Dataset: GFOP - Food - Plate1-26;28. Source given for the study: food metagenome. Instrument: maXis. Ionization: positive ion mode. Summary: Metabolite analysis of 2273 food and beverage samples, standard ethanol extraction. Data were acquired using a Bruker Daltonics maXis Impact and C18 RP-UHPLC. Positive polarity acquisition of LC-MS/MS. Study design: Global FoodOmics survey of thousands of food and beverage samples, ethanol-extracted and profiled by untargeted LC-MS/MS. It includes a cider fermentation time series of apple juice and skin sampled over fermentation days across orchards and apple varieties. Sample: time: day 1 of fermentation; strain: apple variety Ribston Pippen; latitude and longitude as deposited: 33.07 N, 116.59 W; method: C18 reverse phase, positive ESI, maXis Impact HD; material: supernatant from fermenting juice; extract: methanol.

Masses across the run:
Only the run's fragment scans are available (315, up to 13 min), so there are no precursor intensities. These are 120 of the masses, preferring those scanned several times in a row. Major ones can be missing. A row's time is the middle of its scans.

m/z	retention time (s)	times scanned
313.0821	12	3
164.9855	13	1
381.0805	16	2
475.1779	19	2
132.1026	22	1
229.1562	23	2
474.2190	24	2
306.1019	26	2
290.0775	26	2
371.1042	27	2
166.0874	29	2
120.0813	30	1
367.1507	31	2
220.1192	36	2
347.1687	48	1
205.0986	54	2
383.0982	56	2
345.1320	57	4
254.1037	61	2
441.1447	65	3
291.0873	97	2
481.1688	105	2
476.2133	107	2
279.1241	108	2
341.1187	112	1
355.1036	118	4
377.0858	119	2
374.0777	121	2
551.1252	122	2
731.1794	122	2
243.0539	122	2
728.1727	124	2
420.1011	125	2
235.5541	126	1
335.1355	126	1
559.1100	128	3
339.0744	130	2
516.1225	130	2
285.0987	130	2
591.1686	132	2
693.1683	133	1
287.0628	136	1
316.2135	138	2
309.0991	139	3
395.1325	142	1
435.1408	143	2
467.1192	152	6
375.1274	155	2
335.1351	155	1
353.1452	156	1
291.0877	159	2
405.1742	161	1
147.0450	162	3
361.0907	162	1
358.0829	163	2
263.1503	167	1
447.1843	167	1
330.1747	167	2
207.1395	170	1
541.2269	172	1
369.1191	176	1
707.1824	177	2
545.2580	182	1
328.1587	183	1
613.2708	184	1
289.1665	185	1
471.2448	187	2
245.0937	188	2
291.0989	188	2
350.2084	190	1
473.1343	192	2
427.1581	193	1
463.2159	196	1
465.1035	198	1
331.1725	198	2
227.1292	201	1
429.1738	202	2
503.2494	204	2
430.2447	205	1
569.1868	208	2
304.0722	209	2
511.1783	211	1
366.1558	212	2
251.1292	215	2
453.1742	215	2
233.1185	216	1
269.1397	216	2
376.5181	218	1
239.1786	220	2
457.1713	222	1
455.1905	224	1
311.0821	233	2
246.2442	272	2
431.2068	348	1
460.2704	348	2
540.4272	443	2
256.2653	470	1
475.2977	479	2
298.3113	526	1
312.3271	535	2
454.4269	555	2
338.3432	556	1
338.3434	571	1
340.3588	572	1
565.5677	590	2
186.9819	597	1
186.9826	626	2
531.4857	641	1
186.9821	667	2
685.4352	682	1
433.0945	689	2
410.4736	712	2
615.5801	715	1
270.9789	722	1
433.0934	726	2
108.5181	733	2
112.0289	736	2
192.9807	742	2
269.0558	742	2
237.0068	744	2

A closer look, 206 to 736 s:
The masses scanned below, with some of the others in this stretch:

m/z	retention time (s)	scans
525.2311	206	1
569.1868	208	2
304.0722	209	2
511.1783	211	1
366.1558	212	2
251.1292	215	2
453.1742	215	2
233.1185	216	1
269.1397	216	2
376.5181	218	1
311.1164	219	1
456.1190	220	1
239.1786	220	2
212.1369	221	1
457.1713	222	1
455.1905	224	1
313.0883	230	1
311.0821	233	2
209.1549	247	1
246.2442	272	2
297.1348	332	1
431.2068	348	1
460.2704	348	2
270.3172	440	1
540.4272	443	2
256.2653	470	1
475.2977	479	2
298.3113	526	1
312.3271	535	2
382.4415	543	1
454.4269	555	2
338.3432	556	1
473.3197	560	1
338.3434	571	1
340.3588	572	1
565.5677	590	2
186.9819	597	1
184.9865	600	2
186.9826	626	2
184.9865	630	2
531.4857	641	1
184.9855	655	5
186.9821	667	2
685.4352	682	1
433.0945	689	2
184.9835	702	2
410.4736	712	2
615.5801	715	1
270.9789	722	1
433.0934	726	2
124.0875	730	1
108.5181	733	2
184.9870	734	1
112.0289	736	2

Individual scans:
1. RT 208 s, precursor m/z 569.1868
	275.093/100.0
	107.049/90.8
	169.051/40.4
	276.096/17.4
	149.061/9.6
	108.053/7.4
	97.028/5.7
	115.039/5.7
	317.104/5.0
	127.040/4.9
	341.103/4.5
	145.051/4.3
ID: C26H33O14+; most likely C26H32O14 as [M+H]+. No structure assigned. Estimated probability 1.00.
Annotated peaks:
97.028 C5H5O2+
107.049 C7H7O+
115.039 C5H7O3+
127.040 C6H7O3+
145.051 C6H9O4+
149.061 C9H9O2+
169.051 C8H9O4+
275.093 C15H15O5+
317.104 C17H17O6+
341.103 C19H17O6+

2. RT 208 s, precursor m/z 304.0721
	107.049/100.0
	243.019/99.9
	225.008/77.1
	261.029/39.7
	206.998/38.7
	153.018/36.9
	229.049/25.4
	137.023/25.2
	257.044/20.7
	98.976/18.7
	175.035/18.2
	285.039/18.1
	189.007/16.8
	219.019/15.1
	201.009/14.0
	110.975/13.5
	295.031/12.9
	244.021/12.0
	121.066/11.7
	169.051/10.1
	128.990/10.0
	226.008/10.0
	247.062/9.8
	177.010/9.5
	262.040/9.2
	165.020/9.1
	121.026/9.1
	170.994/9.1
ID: Probably not a sample metabolite as such: calcium adduct ion, CaC10H18NO7+. Estimated probability 0.62.

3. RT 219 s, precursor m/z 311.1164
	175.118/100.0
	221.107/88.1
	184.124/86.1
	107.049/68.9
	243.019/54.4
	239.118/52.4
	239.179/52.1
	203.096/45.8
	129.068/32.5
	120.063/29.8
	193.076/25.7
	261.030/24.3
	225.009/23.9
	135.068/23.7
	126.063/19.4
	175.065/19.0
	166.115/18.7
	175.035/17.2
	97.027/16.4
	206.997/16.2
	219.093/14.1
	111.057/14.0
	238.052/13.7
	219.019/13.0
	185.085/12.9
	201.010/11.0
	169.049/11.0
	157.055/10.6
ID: Small ions: 111.057 C5H7N2O+.

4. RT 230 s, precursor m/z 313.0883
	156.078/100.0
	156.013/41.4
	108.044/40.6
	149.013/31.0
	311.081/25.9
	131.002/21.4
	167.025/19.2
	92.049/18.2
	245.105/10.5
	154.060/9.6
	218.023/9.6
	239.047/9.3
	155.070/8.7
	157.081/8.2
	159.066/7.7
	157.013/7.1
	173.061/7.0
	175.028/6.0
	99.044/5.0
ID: [M+H]+ of C12H14N4O4S; best candidate, uncertain: Sulfadimethoxine, COc1cc(NS(=O)(=O)c2ccc(N)cc2)nc(OC)n1. The selected precursor is its M+2 isotope peak. Estimated probability 0.55.

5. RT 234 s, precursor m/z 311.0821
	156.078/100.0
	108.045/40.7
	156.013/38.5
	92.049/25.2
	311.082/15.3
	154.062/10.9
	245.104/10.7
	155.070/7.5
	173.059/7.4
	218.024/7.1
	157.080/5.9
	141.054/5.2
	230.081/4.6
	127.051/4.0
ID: Likely Sulfadimethoxine, COc1cc(NS(=O)(=O)c2ccc(N)cc2)nc(OC)n1 (C12H14N4O4S, [M+H]+). Estimated probability 0.79.
Structure candidates for C12H14N4O4S [M+H]+, most likely first:
Sulfadimethoxine, COc1cc(NS(=O)(=O)c2ccc(N)cc2)nc(OC)n1, p=0.79
sulphamoprine, COc1cc(OC)nc(NS(=O)(=O)c2ccc(N)cc2)n1, p=0.09
Sulfadoxine, COc1ncnc(NS(=O)(=O)c2ccc(N)cc2)c1OC, p=0.05
not listed, p=0.07
Annotated peaks:
92.049 C6H6N+
108.045 C6H6NO+
127.051 C5H7N2O2+ (C7H8N2O2S lost)
141.054 C7H9O3+ (C5H6N4OS lost)
154.062 C6H8N3O2+ (C6H7NO2S lost)
155.070 C8H11O3+ (C4H4N4OS lost)
156.013 C6H6NO2S+ (C6H9N3O2 lost)
156.078 C6H10N3O2+ (C6H5NO2S lost)
218.024 C6H8N3O4S+ (C6H7N lost)
245.104 C12H13N4O2+ (H2O2S lost)
311.082 precursor

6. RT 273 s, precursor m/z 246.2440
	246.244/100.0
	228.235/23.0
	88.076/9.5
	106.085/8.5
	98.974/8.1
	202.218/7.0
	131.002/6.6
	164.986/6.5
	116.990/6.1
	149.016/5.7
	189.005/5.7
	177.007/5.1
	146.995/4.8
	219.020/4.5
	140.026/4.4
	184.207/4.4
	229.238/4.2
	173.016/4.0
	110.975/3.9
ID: The ion is C14H32NO2+.

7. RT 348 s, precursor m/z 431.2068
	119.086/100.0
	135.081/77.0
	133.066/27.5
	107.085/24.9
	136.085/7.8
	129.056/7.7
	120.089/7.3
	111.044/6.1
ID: Best ion formula, uncertain: C24H31O7+. Estimated probability 0.58.
Annotated peaks:
107.085 C8H11+
111.044 C6H7O2+
119.086 C9H11+
129.056 C6H9O3+
133.066 C9H9O+
135.081 C9H11O+

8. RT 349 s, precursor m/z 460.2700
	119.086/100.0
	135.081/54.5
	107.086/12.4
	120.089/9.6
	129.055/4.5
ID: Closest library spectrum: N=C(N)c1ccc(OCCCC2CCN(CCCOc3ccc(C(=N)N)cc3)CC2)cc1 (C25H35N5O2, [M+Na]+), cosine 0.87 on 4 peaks; too weak to name it.

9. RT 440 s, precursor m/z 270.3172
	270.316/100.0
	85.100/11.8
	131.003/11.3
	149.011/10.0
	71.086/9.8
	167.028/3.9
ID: The ion is C18H40N+.

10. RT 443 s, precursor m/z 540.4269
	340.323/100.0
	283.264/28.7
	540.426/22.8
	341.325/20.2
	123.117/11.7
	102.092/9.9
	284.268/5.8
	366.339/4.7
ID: C31H58NO6+; most likely C31H57NO6 as [M+H]+. No structure assigned. Estimated probability 0.81.
Structure candidates for C31H57NO6 [M+H]+, most likely first:
CCCCCCCCCCCCCCCC(=O)OCCN1C(C)(C)CC(OC(=O)CCC(=O)O)CC1(C)C (in silico), p=0.23
not listed, p=0.77
Annotated peaks:
102.092 C5H12NO+
123.117 C9H15+
283.264 C18H35O2+
340.323 C21H42NO2+
366.339 C23H44NO2+ (C8H14O4 lost)
540.426 precursor

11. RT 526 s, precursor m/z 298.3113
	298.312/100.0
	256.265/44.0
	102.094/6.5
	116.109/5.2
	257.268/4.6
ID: C19H40NO+; most likely C19H39NO as [M+H]+. No structure assigned. Estimated probability 0.99.
Structure candidates for C19H39NO [M+H]+, most likely first:
Hexadecanoic acid propylamide, CCCCCCCCCCCCCCCC(=O)NCCC, p=0.15
Palmitoylisopropylamide, CCCCCCCCCCCCCCCC(=O)NC(C)C, p=0.09
not listed, p=0.76
Annotated peaks:
116.109 C6H14NO+ (C13H26 lost)
256.265 C16H34NO+ (C3H6 lost)
298.312 precursor

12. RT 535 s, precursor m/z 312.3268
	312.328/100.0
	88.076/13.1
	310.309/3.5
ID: C20H42NO+; most likely C20H41NO as [M+H]+. No structure assigned. Estimated probability 0.88.
Structure candidates for C20H41NO [M+H]+, most likely first:
4-hexadecylmorpholine, CCCCCCCCCCCCCCCCN1CCOCC1, p=0.20
not listed, p=0.80
Annotated peaks:
88.076 C4H10NO+
312.328 precursor

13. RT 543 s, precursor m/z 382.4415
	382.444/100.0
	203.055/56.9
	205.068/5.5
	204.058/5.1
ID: Best ion formula, uncertain: C26H56N+. A better scan would help confirm this.

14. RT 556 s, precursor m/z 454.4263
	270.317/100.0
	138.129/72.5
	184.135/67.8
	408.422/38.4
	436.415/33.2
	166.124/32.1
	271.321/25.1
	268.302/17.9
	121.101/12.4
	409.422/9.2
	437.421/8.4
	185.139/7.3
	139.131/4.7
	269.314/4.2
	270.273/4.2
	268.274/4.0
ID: [M+H]+ of C28H55NO3; a weak lead is 10-(octadecylamino)-10-oxodecanoic acid, CCCCCCCCCCCCCCCCCCNC(=O)CCCCCCCCC(=O)O or something close to it. Estimated probability 0.68. Likely class: Fatty Acyls.
Annotated peaks:
121.101 C9H13+
138.129 C9H16N+
166.124 C10H16NO+
184.135 C10H18NO2+
268.302 C18H38N+ (C10H18O3 lost)
270.317 C18H40N+ (C10H16O3 lost)
408.422 C27H54NO+ (CH2O2 lost)
436.415 C28H54NO2+ (H2O lost)

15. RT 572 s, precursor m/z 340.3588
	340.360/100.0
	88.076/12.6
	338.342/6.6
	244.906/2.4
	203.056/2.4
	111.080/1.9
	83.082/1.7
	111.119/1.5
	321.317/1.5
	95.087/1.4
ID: C22H46NO+; most likely C22H45NO as [M+H]+. No structure assigned. Estimated probability 0.79.
Structure candidates for C22H45NO [M+H]+, most likely first:
4-octadecylmorpholine, CCCCCCCCCCCCCCCCCCN1CCOCC1, p=0.12
not listed, p=0.88
Annotated peaks:
88.076 C4H10NO+
95.087 C7H11+
111.080 C7H11O+
111.119 C8H15+
340.360 precursor

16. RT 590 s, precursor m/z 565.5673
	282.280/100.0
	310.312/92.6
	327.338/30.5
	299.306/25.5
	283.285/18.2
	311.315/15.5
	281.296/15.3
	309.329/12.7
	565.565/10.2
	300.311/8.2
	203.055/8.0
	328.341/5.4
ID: [M+H]+ of C36H72N2O2; probably N-[2-(hexadecanoylamino)ethyl]octadecanamide, CCCCCCCCCCCCCCCCCC(=O)NCCNC(=O)CCCCCCCCCCCCCCC or a near isomer. Estimated probability 0.73.
Annotated peaks:
281.296 C18H37N2+
282.280 C18H36NO+
299.306 C18H39N2O+
309.329 C20H41N2+
310.312 C20H40NO+
327.338 C20H43N2O+
565.565 precursor

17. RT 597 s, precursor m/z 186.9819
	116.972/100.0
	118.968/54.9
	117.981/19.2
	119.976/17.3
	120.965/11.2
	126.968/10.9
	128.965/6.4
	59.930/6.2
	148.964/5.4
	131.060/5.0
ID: Reads as inorganic or metal-containing ion. Estimated probability 0.80.

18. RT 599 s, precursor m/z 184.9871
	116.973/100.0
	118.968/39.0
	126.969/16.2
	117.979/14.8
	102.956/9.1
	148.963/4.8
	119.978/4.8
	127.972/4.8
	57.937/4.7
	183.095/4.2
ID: Reads as inorganic or metal-containing ion. Estimated probability 0.80.

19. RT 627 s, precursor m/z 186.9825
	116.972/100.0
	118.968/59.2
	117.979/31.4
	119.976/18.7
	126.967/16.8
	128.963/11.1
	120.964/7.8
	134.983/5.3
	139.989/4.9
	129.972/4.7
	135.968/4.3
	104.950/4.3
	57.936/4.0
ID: Reads as inorganic or metal-containing ion. Estimated probability 0.80.

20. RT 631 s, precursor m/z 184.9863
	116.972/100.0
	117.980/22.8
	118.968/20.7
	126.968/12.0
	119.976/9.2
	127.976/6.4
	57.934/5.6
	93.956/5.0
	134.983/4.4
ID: Reads as inorganic or metal-containing ion. Estimated probability 0.80.

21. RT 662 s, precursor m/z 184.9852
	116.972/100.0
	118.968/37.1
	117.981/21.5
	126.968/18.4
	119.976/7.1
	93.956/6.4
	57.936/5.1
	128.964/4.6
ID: Reads as inorganic or metal-containing ion. Estimated probability 0.80.

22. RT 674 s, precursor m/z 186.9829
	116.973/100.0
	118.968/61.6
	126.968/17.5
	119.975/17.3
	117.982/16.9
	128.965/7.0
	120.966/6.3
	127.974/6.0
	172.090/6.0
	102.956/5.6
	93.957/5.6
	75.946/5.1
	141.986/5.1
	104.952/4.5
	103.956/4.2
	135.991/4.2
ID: Reads as inorganic or metal-containing ion. Estimated probability 0.80.

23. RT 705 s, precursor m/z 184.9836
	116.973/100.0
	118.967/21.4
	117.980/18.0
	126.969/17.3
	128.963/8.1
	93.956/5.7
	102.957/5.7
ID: Reads as inorganic or metal-containing ion. Estimated probability 0.80.

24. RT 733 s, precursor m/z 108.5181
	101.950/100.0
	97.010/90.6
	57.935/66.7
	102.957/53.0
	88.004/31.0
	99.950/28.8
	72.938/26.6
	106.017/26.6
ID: Reads as inorganic or metal-containing ion. A better scan would help confirm this. Estimated probability 0.78.

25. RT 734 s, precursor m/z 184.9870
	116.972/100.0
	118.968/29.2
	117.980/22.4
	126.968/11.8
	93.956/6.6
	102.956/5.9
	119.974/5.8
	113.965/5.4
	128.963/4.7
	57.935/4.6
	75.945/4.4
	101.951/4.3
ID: Reads as inorganic or metal-containing ion. Estimated probability 0.80.

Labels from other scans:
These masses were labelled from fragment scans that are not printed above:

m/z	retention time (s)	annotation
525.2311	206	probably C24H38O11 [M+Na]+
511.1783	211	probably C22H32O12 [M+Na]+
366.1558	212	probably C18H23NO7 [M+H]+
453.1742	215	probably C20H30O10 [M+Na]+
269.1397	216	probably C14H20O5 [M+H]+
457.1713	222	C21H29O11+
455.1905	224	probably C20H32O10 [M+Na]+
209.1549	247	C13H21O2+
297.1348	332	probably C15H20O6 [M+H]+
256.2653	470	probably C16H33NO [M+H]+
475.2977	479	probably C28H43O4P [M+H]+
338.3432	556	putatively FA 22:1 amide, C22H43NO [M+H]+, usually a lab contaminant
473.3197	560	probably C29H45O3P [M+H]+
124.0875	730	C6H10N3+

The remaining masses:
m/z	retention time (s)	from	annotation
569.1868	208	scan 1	probably C26H32O14 [M+H]+
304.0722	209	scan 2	probably a calcium adduct ion
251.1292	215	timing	probably [M+H-H2O]+ of the molecule that gives 269.1397 (C14H20O5)
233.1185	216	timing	probably [M+H-2H2O]+ of the molecule that gives 269.1397 (C14H20O5)
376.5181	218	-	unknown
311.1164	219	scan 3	unknown
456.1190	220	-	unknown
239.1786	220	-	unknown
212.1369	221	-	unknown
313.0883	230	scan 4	perhaps an isotope peak of C12H15N4O4S+
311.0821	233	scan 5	likely Sulfadimethoxine, C12H14N4O4S [M+H]+, often an added standard
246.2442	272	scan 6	probably C14H32NO2+
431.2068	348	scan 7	tentatively C24H31O7+
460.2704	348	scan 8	unknown
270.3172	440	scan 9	probably C18H40N+
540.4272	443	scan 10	probably C31H57NO6 [M+H]+
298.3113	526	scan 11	probably C19H39NO [M+H]+
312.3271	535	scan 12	probably C20H41NO [M+H]+
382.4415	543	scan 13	tentatively C26H56N+
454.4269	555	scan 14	tentatively 10-(octadecylamino)-10-oxodecanoic acid or an isomer, C28H55NO3 [M+H]+, usually a lab contaminant
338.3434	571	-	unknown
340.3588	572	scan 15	probably C22H45NO [M+H]+
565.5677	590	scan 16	likely N-[2-(hexadecanoylamino)ethyl]octadecanamide or an isomer, C36H72N2O2 [M+H]+, usually a lab contaminant
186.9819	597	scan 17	probably an inorganic or metal-containing ion
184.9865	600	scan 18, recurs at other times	probably an inorganic or metal-containing ion (perhaps background, or a peak's tail)
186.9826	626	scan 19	probably an inorganic or metal-containing ion
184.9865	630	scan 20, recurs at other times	probably an inorganic or metal-containing ion (perhaps background, or a peak's tail)
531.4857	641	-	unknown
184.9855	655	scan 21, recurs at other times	probably an inorganic or metal-containing ion (perhaps background, or a peak's tail)
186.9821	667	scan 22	probably an inorganic or metal-containing ion
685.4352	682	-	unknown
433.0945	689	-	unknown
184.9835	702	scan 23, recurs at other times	probably an inorganic or metal-containing ion (perhaps background, or a peak's tail)
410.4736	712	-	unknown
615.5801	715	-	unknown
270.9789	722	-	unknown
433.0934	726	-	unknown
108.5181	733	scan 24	probably an inorganic or metal-containing ion
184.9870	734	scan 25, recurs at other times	probably an inorganic or metal-containing ion (perhaps background, or a peak's tail)
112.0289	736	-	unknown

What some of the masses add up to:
- At 216 s, 3 masses probably come from one molecule, C14H20O5: 269.1397 [M+H]+, 251.1292 [M+H-H2O]+ and 233.1185 [M+H-2H2O]+.